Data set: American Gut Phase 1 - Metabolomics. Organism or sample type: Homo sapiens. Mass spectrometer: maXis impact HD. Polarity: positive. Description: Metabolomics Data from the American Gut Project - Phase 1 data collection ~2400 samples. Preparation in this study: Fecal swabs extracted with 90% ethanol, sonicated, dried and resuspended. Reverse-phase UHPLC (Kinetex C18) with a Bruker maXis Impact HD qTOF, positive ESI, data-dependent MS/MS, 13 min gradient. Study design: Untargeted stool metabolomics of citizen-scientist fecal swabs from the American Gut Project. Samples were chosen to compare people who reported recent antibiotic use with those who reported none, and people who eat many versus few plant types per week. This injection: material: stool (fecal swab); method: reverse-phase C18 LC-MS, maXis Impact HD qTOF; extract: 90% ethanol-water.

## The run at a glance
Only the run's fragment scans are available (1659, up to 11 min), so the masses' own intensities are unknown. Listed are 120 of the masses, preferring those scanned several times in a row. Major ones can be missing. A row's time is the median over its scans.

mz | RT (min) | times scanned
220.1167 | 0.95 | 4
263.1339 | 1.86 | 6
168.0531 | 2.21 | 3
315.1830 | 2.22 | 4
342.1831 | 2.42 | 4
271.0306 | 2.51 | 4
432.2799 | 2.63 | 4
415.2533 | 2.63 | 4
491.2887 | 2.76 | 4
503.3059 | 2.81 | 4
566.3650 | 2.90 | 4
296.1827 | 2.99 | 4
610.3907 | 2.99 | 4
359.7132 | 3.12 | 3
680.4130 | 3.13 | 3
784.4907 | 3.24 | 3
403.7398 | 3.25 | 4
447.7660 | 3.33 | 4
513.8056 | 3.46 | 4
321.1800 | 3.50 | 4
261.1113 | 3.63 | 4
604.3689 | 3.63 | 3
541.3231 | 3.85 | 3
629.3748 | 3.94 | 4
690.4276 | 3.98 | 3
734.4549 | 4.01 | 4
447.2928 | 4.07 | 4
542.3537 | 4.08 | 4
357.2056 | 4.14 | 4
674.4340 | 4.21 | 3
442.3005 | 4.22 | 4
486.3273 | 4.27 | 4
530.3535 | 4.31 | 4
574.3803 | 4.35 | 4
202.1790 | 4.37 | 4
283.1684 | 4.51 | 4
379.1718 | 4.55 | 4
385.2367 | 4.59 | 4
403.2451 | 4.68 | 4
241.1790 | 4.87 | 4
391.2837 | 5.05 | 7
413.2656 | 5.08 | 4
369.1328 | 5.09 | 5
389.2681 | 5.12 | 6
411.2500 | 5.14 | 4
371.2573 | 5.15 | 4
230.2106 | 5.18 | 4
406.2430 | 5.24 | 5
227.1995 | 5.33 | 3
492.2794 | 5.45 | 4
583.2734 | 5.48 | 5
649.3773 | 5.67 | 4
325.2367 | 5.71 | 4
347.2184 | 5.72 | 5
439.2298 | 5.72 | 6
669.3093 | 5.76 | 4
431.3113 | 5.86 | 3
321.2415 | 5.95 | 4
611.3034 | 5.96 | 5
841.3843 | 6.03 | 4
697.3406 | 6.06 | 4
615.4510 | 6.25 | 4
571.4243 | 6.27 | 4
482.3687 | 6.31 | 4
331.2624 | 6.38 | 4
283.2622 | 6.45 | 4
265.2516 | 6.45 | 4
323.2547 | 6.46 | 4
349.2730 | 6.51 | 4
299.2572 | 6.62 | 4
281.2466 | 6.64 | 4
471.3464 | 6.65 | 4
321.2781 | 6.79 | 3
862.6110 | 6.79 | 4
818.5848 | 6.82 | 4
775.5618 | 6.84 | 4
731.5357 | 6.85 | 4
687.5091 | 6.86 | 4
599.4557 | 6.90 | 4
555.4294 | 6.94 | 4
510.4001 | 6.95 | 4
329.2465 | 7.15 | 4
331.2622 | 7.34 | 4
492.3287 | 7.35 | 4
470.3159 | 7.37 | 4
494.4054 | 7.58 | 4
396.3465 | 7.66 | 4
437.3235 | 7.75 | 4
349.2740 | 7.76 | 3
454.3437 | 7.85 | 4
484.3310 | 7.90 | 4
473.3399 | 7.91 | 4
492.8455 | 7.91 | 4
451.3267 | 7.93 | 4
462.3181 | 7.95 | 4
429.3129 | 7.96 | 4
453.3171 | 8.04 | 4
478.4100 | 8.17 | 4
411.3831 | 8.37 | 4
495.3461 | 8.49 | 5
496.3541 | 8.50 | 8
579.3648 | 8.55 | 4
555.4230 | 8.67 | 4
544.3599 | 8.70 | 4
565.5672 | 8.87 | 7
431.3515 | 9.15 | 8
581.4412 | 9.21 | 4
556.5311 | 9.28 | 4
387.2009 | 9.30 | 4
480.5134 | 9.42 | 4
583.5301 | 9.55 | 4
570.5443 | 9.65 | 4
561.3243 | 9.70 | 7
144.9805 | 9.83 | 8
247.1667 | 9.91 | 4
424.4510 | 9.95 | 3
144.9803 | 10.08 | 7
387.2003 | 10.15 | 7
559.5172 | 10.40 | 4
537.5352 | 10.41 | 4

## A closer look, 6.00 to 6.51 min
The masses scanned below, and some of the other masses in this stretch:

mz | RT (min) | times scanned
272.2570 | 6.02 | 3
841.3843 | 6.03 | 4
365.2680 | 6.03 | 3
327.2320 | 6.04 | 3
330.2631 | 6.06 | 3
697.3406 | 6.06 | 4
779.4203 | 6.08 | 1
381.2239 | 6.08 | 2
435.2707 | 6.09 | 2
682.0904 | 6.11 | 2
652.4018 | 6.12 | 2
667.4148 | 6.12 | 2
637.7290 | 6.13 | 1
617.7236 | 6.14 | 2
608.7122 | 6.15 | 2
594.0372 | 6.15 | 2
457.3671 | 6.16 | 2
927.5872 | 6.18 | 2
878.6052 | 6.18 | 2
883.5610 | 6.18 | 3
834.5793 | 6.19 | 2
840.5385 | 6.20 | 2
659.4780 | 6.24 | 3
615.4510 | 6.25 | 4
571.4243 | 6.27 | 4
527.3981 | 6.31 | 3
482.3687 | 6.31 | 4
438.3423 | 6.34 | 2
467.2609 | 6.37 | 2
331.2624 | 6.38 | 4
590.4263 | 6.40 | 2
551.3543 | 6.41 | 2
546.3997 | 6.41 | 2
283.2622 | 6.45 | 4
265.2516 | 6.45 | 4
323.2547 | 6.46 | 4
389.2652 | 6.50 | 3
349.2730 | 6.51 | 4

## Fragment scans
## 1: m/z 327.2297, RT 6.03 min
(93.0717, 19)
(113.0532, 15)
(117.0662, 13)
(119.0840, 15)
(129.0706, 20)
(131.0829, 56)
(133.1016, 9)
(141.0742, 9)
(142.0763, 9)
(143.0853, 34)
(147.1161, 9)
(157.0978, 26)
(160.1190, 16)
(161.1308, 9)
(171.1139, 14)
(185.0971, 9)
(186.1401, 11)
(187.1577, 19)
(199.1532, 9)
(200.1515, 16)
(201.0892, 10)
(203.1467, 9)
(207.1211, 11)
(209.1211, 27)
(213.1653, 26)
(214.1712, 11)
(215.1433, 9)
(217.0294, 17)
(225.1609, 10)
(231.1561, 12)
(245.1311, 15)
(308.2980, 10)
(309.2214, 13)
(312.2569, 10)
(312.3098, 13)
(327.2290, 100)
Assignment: Best ion formula, uncertain: C20H32NaO2+.

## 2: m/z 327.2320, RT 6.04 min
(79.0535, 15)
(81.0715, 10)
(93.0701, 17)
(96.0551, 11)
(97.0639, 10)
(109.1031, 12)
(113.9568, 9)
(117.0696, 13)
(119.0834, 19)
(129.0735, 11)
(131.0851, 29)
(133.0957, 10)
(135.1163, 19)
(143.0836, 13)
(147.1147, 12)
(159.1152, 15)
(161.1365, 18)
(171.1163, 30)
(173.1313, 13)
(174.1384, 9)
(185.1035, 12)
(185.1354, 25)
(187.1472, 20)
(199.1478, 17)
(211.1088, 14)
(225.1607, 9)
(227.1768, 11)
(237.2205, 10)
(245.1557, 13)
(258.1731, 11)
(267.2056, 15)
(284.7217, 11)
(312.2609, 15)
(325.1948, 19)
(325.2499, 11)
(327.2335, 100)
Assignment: The ion is C22H31O2+.

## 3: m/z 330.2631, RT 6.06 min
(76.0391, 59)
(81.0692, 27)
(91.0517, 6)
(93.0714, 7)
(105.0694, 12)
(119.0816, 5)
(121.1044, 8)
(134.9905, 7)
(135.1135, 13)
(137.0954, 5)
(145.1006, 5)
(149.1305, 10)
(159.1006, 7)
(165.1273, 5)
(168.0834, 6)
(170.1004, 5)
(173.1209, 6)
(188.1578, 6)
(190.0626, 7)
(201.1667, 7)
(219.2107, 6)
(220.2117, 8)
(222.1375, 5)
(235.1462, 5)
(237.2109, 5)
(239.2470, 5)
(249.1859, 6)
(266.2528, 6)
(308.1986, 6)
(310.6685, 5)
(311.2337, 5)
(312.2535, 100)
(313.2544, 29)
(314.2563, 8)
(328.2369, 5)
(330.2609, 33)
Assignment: [M+H]+ of C18H35NO4; a weak lead is 3-hydroxyhexadecanoyl glycine, CCCCCCCCCCCCCC(O)CC(=O)NCC(=O)O or something close to it. Confidence 0.58.
Fragment ions:
- 76.0391 = C2H6NO2+
- 81.0692 = C6H9+
- 105.0694 = C8H9+
- 137.0954 = C9H13O+
- 145.1006 = C11H13+
- 159.1006 = C8H15O3+ (loss of C10H21NO)
- 165.1273 = C11H17O+
- 219.2107 = C16H27+
- 249.1859 = C16H25O2+
- 312.2535 = C18H34NO3+ (loss of H2O)
- 330.2609 = C18H36NO4+ precursor
Possible structures for C18H35NO4 [M+H]+ (probability):
- 3-hydroxyhexadecanoyl glycine, CCCCCCCCCCCCCC(O)CC(=O)NCC(=O)O 0.32
- none of these 0.68

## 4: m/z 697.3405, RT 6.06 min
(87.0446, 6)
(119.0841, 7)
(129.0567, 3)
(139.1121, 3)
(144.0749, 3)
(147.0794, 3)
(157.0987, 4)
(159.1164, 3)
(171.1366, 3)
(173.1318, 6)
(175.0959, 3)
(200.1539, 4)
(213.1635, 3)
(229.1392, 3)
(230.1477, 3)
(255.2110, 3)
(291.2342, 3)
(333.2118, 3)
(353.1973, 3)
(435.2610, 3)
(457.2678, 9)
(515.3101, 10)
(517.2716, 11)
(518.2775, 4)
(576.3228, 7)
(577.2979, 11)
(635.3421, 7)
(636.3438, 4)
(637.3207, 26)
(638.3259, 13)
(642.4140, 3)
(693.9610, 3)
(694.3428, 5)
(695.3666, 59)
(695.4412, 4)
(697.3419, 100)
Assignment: Best ion formula, uncertain: C33H54NaO14+. A better scan would help confirm this. Confidence 0.76.
Fragment ions:
- 87.0446 = C4H7O2+
- 139.1121 = C9H15O+
- 147.0794 = C10H11O+
- 159.1164 = C12H15+
- 171.1366 = C10H19O2+
- 173.1318 = C13H17+
- 175.0959 = C8H15O4+
- 213.1635 = C16H21+
- 229.1392 = C10H22NaO4+
- 255.2110 = C19H27+
- 353.1973 = C19H29O6+
- 576.3228 = C30H49NaO9+•
- 635.3421 = C32H52NaO11+ (loss of CH2O3)
- 697.3419 = C33H54NaO14+ precursor

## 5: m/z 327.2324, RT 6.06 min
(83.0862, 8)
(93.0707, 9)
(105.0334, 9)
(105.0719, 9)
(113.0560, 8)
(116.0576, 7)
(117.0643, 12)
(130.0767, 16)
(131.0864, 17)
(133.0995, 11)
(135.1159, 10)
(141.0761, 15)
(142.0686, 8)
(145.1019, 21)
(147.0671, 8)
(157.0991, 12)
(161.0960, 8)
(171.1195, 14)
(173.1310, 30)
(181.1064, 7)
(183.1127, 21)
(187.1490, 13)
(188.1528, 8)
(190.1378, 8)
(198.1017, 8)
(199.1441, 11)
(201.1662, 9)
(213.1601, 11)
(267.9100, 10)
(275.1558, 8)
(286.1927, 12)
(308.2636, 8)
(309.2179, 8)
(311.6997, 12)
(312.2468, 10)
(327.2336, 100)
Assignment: Best ion formula, uncertain: C22H31O2+.

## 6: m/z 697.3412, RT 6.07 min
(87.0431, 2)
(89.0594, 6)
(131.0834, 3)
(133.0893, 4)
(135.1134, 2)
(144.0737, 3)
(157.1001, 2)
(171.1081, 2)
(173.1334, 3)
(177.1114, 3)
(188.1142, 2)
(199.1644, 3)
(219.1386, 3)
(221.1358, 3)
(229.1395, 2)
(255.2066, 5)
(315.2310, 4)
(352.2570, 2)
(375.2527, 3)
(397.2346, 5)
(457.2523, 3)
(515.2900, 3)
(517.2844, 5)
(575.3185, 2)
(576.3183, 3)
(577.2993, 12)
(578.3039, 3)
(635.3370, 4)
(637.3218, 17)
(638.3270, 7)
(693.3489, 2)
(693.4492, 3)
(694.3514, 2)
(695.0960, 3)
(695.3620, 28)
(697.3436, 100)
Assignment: Best ion formula, uncertain: C33H54NaO14+. A better scan would help confirm this. Confidence 0.76.
Fragment ions:
- 87.0431 = C4H7O2+
- 89.0594 = C4H9O2+
- 157.1001 = C12H13+
- 177.1114 = C8H17O4+
- 219.1386 = C14H19O2+
- 229.1395 = C10H22NaO4+
- 315.2310 = C21H31O2+
- 375.2527 = C23H35O4+
- 397.2346 = C23H34NaO4+
- 517.2844 = C22H45O13+ (loss of C11H9NaO)
- 635.3370 = C32H52NaO11+ (loss of CH2O3)
- 697.3436 = C33H54NaO14+ precursor

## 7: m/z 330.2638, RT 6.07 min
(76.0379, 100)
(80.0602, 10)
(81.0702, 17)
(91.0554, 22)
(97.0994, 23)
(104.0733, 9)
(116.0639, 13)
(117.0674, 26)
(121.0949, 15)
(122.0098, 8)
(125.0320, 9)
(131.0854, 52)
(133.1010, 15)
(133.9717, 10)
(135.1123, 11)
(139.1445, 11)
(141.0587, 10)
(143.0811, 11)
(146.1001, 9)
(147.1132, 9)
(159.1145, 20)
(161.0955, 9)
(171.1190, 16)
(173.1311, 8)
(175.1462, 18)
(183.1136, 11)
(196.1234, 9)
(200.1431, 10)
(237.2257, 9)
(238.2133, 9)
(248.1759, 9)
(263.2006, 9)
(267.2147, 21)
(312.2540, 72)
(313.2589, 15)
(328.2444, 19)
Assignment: The ion is C18H36NO4+.

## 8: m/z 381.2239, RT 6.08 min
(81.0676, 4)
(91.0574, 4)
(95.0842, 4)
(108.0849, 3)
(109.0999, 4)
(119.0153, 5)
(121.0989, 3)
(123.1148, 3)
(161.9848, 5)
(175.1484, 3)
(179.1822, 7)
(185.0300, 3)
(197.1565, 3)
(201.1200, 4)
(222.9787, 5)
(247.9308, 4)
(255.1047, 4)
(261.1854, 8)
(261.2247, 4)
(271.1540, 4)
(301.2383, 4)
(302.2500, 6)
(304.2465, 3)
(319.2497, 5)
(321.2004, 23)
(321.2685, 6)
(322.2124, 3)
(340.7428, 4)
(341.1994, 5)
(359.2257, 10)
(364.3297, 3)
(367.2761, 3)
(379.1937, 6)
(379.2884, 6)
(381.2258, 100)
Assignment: Best ion formula, uncertain: C19H34NaO6+. A better scan would help confirm this.

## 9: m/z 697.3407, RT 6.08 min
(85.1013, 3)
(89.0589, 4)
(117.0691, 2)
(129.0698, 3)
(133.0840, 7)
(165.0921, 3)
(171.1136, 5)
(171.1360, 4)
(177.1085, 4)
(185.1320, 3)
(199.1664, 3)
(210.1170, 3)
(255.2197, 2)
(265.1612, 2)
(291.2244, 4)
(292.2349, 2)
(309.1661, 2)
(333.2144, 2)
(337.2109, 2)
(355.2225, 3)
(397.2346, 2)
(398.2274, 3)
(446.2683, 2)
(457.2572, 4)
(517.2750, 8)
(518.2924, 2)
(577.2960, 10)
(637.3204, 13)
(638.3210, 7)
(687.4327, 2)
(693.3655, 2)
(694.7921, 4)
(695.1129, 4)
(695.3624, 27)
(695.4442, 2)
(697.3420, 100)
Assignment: Best ion formula, uncertain: C33H54NaO14+. A better scan would help confirm this.

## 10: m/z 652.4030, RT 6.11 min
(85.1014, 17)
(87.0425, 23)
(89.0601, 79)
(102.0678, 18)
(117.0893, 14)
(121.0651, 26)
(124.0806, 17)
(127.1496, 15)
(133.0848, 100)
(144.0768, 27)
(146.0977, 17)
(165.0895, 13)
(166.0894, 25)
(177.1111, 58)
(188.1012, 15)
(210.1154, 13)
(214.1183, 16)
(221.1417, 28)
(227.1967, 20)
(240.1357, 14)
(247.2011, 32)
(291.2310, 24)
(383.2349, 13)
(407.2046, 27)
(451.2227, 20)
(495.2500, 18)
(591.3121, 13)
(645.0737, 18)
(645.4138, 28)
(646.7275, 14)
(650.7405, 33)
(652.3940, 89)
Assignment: Small ions: 121.0651 C8H9O+, 89.0601 C4H9O2+, 85.1014 C6H13+. Possible markers: 89.0601 (polyethylene glycol unit).

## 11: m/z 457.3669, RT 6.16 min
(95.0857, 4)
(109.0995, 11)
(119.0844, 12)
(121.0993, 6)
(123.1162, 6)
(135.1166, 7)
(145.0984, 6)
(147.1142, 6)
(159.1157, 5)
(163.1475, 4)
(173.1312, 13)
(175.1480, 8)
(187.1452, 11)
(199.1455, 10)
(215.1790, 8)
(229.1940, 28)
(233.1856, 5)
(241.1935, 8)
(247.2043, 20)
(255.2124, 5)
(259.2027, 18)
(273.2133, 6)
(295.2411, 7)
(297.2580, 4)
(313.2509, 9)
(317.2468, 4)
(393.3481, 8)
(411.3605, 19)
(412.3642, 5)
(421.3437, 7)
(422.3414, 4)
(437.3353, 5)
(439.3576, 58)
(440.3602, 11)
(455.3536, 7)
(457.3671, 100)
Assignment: Level 3: C30H48O3 | [M+H]+ | Trametenolic acid or isomer | CC(C)=CCCC(C(=O)O)C1CCC2(C)C3=C(CCC12C)C1(C)CCC(O)C(C)(C)C1CC3.
Fragment ions:
- 95.0857 = C7H11+
- 119.0844 = C9H11+
- 123.1162 = C9H15+
- 135.1166 = C10H15+
- 159.1157 = C12H15+
- 163.1475 = C12H19+
- 173.1312 = C13H17+
- 175.1480 = C13H19+
- 215.1790 = C16H23+
- 229.1940 = C17H25+
- 241.1935 = C18H25+
- 247.2043 = C17H27O+
- 295.2411 = C22H31+ (loss of C8H18O3)
- 297.2580 = C22H33+ (loss of C8H16O3)
- 313.2509 = C22H33O+ (loss of C8H16O2)
- 317.2468 = C21H33O2+ (loss of C9H16O)
- 411.3605 = C29H47O+ (loss of CH2O2)
- 421.3437 = C30H45O+ (loss of 2 H2O)
- 439.3576 = C30H47O2+ (loss of H2O)
- 457.3671 = C30H49O3+ precursor

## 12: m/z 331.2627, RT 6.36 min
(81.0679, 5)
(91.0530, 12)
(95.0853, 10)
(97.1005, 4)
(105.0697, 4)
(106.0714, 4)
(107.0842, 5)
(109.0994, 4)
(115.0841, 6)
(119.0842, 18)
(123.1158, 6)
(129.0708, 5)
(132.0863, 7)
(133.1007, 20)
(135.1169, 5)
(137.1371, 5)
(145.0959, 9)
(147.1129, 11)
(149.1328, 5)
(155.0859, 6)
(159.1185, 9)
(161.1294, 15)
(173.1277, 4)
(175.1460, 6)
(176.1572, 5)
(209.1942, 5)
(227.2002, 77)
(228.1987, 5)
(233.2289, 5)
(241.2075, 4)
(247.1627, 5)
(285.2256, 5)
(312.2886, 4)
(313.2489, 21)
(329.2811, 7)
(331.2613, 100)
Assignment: The ion is C22H35O2+. Confidence 1.00.
Fragment ions:
- 95.0853 = C7H11+
- 97.1005 = C7H13+
- 105.0697 = C8H9+
- 123.1158 = C9H15+
- 133.1007 = C10H13+ (loss of C12H22O2)
- 135.1169 = C10H15+ (loss of C12H20O2)
- 149.1328 = C11H17+ (loss of C11H18O2)
- 155.0859 = C12H11+
- 227.2002 = C14H27O2+ (loss of C8H8)
- 331.2613 = C22H35O2+ precursor

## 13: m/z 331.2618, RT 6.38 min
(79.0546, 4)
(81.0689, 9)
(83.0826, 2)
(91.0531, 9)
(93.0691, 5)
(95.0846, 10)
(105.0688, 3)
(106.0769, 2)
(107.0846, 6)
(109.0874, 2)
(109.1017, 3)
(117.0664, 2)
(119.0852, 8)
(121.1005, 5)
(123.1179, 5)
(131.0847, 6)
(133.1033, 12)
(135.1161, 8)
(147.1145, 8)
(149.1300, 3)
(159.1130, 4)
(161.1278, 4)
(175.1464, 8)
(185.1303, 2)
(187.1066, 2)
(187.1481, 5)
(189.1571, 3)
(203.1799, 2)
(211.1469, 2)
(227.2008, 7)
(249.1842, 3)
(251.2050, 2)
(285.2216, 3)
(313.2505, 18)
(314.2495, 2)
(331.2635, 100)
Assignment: The ion is C22H35O2+. Confidence 0.96.
Fragment ions:
- 79.0546 = C6H7+
- 81.0689 = C6H9+
- 91.0531 = C7H7+
- 93.0691 = C7H9+
- 95.0846 = C7H11+
- 105.0688 = C8H9+
- 107.0846 = C8H11+
- 109.1017 = C8H13+
- 119.0852 = C9H11+
- 121.1005 = C9H13+
- 131.0847 = C10H11+
- 135.1161 = C10H15+ (loss of C12H20O2)
- 187.1481 = C14H19+ (loss of C8H16O2)
- 203.1799 = C15H23+ (loss of C7H12O2)
- 227.2008 = C14H27O2+ (loss of C8H8)
- 249.1842 = C16H25O2+ (loss of C6H10)
- 285.2216 = C20H29O+ (loss of C2H6O)
- 313.2505 = C22H33O+ (loss of H2O)
- 331.2635 = C22H35O2+ precursor

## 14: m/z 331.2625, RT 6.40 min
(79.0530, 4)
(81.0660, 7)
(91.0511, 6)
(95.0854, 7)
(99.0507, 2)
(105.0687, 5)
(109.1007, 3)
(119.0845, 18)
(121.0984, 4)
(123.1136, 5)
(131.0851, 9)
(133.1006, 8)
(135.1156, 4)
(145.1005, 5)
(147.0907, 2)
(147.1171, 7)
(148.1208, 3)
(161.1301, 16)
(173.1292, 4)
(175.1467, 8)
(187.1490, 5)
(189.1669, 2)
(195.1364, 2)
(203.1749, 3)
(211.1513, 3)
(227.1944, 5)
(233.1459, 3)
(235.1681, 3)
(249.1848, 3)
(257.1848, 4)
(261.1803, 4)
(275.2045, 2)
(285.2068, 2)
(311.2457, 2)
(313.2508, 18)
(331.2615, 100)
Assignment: The ion is C22H35O2+. Confidence 1.00.
Fragment ions:
- 95.0854 = C7H11+
- 105.0687 = C8H9+
- 109.1007 = C8H13+
- 119.0845 = C9H11+
- 131.0851 = C10H11+
- 133.1006 = C10H13+ (loss of C12H22O2)
- 135.1156 = C10H15+ (loss of C12H20O2)
- 145.1005 = C11H13+ (loss of C11H22O2)
- 147.1171 = C11H15+ (loss of C11H20O2)
- 175.1467 = C13H19+ (loss of C9H16O2)
- 195.1364 = C12H19O2+ (loss of C10H16)
- 235.1681 = C15H23O2+ (loss of C7H12)
- 249.1848 = C16H25O2+ (loss of C6H10)
- 313.2508 = C22H33O+ (loss of H2O)
- 331.2615 = C22H35O2+ precursor

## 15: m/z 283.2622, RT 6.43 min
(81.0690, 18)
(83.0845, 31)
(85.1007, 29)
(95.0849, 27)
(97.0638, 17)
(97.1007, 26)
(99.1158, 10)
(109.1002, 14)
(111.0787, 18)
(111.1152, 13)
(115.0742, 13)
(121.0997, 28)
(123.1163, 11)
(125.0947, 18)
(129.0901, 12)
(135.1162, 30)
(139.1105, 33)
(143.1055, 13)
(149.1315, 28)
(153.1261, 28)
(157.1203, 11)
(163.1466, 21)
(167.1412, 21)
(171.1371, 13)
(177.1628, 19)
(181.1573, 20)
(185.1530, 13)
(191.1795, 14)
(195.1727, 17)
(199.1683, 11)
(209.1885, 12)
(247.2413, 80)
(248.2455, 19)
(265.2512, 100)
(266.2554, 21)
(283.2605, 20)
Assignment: The ion is C18H35O2+. Confidence 1.00.
Fragment ions:
- 81.0690 = C6H9+
- 83.0845 = C6H11+
- 85.1007 = C6H13+ (loss of C12H22O2)
- 95.0849 = C7H11+ (loss of C11H24O2)
- 97.0638 = C6H9O+ (loss of C12H26O)
- 97.1007 = C7H13+ (loss of C11H22O2)
- 99.1158 = C7H15+ (loss of C11H20O2)
- 109.1002 = C8H13+ (loss of C10H22O2)
- 115.0742 = C6H11O2+ (loss of C12H24)
- 123.1163 = C9H15+ (loss of C9H20O2)
- 129.0901 = C7H13O2+ (loss of C11H22)
- 135.1162 = C10H15+
- 139.1105 = C9H15O+ (loss of C9H20O)
- 143.1055 = C8H15O2+ (loss of C10H20)
- 149.1315 = C11H17+
- 171.1371 = C10H19O2+ (loss of C8H16)
- 181.1573 = C12H21O+ (loss of C6H14O)
- 185.1530 = C11H21O2+ (loss of C7H14)
- 199.1683 = C12H23O2+ (loss of C6H12)
- 209.1885 = C14H25O+ (loss of C4H10O)
- 247.2413 = C18H31+ (loss of 2 H2O)
- 265.2512 = C18H33O+ (loss of H2O)
- 283.2605 = C18H35O2+ precursor

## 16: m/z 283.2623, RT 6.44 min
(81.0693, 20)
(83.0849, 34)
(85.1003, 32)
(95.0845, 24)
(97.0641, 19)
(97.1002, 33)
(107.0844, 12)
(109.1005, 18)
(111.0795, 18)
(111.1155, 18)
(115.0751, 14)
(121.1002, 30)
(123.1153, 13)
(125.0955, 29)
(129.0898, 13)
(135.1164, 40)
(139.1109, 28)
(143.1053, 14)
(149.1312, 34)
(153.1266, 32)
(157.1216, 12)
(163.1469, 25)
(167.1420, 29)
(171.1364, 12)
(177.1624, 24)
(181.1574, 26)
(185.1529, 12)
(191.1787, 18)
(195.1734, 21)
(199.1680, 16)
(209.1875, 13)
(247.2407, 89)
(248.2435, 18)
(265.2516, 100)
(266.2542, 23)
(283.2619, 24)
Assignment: The ion is C18H35O2+. Confidence 1.00.
Fragment ions:
- 81.0693 = C6H9+
- 83.0849 = C6H11+
- 85.1003 = C6H13+ (loss of C12H22O2)
- 95.0845 = C7H11+ (loss of C11H24O2)
- 97.0641 = C6H9O+ (loss of C12H26O)
- 97.1002 = C7H13+ (loss of C11H22O2)
- 107.0844 = C8H11+
- 109.1005 = C8H13+ (loss of C10H22O2)
- 111.0795 = C7H11O+ (loss of C11H24O)
- 115.0751 = C6H11O2+ (loss of C12H24)
- 121.1002 = C9H13+
- 125.0955 = C8H13O+ (loss of C10H22O)
- 129.0898 = C7H13O2+ (loss of C11H22)
- 135.1164 = C10H15+
- 139.1109 = C9H15O+ (loss of C9H20O)
- 153.1266 = C10H17O+ (loss of C8H18O)
- 157.1216 = C9H17O2+ (loss of C9H18)
- 167.1420 = C11H19O+ (loss of C7H16O)
- 181.1574 = C12H21O+ (loss of C6H14O)
- 185.1529 = C11H21O2+ (loss of C7H14)
- 195.1734 = C13H23O+ (loss of C5H12O)
- 199.1680 = C12H23O2+ (loss of C6H12)
- 247.2407 = C18H31+ (loss of 2 H2O)
- 265.2516 = C18H33O+ (loss of H2O)
- 283.2619 = C18H35O2+ precursor

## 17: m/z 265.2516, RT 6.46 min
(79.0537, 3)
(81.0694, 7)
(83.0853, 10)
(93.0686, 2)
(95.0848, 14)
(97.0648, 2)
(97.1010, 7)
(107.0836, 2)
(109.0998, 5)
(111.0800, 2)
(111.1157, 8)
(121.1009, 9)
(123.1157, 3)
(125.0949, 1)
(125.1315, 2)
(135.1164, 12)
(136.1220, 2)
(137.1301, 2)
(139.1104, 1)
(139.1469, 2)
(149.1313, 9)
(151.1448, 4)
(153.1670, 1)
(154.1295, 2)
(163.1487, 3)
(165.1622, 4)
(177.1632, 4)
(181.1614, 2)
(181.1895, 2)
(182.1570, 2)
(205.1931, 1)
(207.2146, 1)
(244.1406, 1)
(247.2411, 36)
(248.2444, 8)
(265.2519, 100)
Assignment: The ion is C18H33O+. Confidence 1.00.
Fragment ions:
- 79.0537 = C6H7+ (loss of C12H26O)
- 81.0694 = C6H9+ (loss of C12H24O)
- 83.0853 = C6H11+ (loss of C12H22O)
- 95.0848 = C7H11+ (loss of C11H22O)
- 97.0648 = C6H9O+ (loss of C12H24)
- 97.1010 = C7H13+ (loss of C11H20O)
- 111.0800 = C7H11O+ (loss of C11H22)
- 111.1157 = C8H15+ (loss of C10H18O)
- 121.1009 = C9H13+ (loss of C9H20O)
- 123.1157 = C9H15+ (loss of C9H18O)
- 125.0949 = C8H13O+ (loss of C10H20)
- 125.1315 = C9H17+ (loss of C9H16O)
- 135.1164 = C10H15+ (loss of C8H18O)
- 139.1469 = C10H19+ (loss of C8H14O)
- 149.1313 = C11H17+ (loss of C7H16O)
- 163.1487 = C12H19+ (loss of C6H14O)
- 177.1632 = C13H21+ (loss of C5H12O)
- 247.2411 = C18H31+ (loss of H2O)
- 265.2519 = C18H33O+ precursor

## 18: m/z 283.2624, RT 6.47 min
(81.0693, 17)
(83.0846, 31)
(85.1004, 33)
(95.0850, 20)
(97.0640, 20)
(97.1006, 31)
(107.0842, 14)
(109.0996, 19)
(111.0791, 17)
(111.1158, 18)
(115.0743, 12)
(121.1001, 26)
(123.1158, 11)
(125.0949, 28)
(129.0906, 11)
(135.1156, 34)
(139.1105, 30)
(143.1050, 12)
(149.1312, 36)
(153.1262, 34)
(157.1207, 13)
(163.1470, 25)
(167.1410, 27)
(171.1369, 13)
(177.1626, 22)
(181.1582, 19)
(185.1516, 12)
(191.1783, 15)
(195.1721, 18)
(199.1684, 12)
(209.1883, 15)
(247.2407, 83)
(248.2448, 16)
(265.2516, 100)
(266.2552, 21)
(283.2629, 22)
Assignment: The ion is C18H35O2+. Confidence 1.00.
Fragment ions:
- 81.0693 = C6H9+
- 83.0846 = C6H11+
- 85.1004 = C6H13+ (loss of C12H22O2)
- 95.0850 = C7H11+ (loss of C11H24O2)
- 97.0640 = C6H9O+ (loss of C12H26O)
- 97.1006 = C7H13+ (loss of C11H22O2)
- 111.1158 = C8H15+ (loss of C10H20O2)
- 115.0743 = C6H11O2+ (loss of C12H24)
- 121.1001 = C9H13+
- 123.1158 = C9H15+ (loss of C9H20O2)
- 125.0949 = C8H13O+ (loss of C10H22O)
- 129.0906 = C7H13O2+ (loss of C11H22)
- 135.1156 = C10H15+
- 139.1105 = C9H15O+ (loss of C9H20O)
- 149.1312 = C11H17+
- 153.1262 = C10H17O+ (loss of C8H18O)
- 171.1369 = C10H19O2+ (loss of C8H16)
- 181.1582 = C12H21O+ (loss of C6H14O)
- 199.1684 = C12H23O2+ (loss of C6H12)
- 209.1883 = C14H25O+ (loss of C4H10O)
- 247.2407 = C18H31+ (loss of 2 H2O)
- 265.2516 = C18H33O+ (loss of H2O)
- 283.2629 = C18H35O2+ precursor

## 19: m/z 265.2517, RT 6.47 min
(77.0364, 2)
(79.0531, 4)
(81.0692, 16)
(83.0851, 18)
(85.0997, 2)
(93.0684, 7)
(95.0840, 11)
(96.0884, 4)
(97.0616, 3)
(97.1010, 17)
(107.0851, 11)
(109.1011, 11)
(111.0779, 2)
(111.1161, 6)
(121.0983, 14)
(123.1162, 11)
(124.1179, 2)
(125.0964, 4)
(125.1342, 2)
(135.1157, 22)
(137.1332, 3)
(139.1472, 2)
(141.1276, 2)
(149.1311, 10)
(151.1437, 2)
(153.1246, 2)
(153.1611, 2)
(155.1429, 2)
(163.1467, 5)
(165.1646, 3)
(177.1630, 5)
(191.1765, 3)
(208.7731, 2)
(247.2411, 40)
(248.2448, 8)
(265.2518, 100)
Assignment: The ion is C18H33O+. Confidence 1.00.
Fragment ions:
- 79.0531 = C6H7+ (loss of C12H26O)
- 81.0692 = C6H9+ (loss of C12H24O)
- 83.0851 = C6H11+ (loss of C12H22O)
- 97.1010 = C7H13+ (loss of C11H20O)
- 107.0851 = C8H11+ (loss of C10H22O)
- 109.1011 = C8H13+ (loss of C10H20O)
- 111.1161 = C8H15+ (loss of C10H18O)
- 123.1162 = C9H15+ (loss of C9H18O)
- 125.0964 = C8H13O+ (loss of C10H20)
- 135.1157 = C10H15+ (loss of C8H18O)
- 139.1472 = C10H19+ (loss of C8H14O)
- 141.1276 = C9H17O+ (loss of C9H16)
- 155.1429 = C10H19O+ (loss of C8H14)
- 177.1630 = C13H21+ (loss of C5H12O)
- 247.2411 = C18H31+ (loss of H2O)
- 265.2518 = C18H33O+ precursor

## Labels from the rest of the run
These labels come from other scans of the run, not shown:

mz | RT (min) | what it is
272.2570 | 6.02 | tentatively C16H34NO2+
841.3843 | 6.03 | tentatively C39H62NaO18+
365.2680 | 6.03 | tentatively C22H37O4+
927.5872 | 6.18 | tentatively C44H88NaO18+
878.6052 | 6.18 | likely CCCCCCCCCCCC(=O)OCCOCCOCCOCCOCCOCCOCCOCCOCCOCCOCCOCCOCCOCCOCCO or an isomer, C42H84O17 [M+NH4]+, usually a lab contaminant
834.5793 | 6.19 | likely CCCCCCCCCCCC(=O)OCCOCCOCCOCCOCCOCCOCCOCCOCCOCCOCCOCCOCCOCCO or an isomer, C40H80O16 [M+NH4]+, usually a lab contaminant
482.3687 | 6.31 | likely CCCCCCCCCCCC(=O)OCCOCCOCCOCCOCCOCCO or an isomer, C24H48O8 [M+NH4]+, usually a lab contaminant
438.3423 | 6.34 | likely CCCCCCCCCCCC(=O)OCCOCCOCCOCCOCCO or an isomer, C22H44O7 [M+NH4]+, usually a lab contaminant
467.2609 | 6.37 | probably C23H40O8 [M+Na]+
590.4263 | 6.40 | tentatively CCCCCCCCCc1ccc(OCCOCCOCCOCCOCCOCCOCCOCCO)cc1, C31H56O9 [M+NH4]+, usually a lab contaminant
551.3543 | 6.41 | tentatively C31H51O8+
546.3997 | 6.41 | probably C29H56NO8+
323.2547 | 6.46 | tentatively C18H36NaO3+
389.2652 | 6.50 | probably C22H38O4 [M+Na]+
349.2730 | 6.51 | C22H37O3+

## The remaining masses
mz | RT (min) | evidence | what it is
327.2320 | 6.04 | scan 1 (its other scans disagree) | tentatively C20H32NaO2+
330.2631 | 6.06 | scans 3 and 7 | tentatively 3-hydroxyhexadecanoyl glycine or an isomer, C18H35NO4 [M+H]+
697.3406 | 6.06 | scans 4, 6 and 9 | tentatively C33H54NaO14+
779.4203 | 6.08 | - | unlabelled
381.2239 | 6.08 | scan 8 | tentatively C19H34NaO6+
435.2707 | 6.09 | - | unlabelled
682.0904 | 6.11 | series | probably a PEG-type polymer or detergent, in a series with steps of C2H4O
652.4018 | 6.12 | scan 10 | unlabelled
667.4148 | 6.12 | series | probably a PEG-type polymer or detergent, in a series with steps of C2H4O
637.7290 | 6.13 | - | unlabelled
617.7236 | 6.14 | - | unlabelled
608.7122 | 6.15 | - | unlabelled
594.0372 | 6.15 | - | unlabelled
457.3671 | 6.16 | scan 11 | tentatively Trametenolic acid or an isomer, C30H48O3 [M+H]+
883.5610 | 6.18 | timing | probably [M+Na]+ of the molecule that gives 878.6052 (C42H84O17), usually a lab contaminant
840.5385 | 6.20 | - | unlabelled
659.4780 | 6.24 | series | probably a PEG-type polymer or detergent, in a series with steps of C2H4O
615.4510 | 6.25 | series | probably a PEG-type polymer or detergent, in a series with steps of C2H4O
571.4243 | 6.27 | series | probably a PEG-type polymer or detergent, in a series with steps of C2H4O
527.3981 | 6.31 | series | probably a PEG-type polymer or detergent, in a series with steps of C2H4O
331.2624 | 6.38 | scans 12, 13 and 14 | C22H35O2+
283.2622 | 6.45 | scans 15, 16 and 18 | C18H35O2+
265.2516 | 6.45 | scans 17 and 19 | C18H33O+

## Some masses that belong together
- At 6.18 min, 2 masses probably come from one molecule, likely CCCCCCCCCCCC(=O)OCCOCCOCCOCCOCCOCCOCCOCCOCCOCCOCCOCCOCCOCCOCCO or an isomer (C42H84O17), usually a lab contaminant: 878.6052 [M+NH4]+ and 883.5610 [M+Na]+.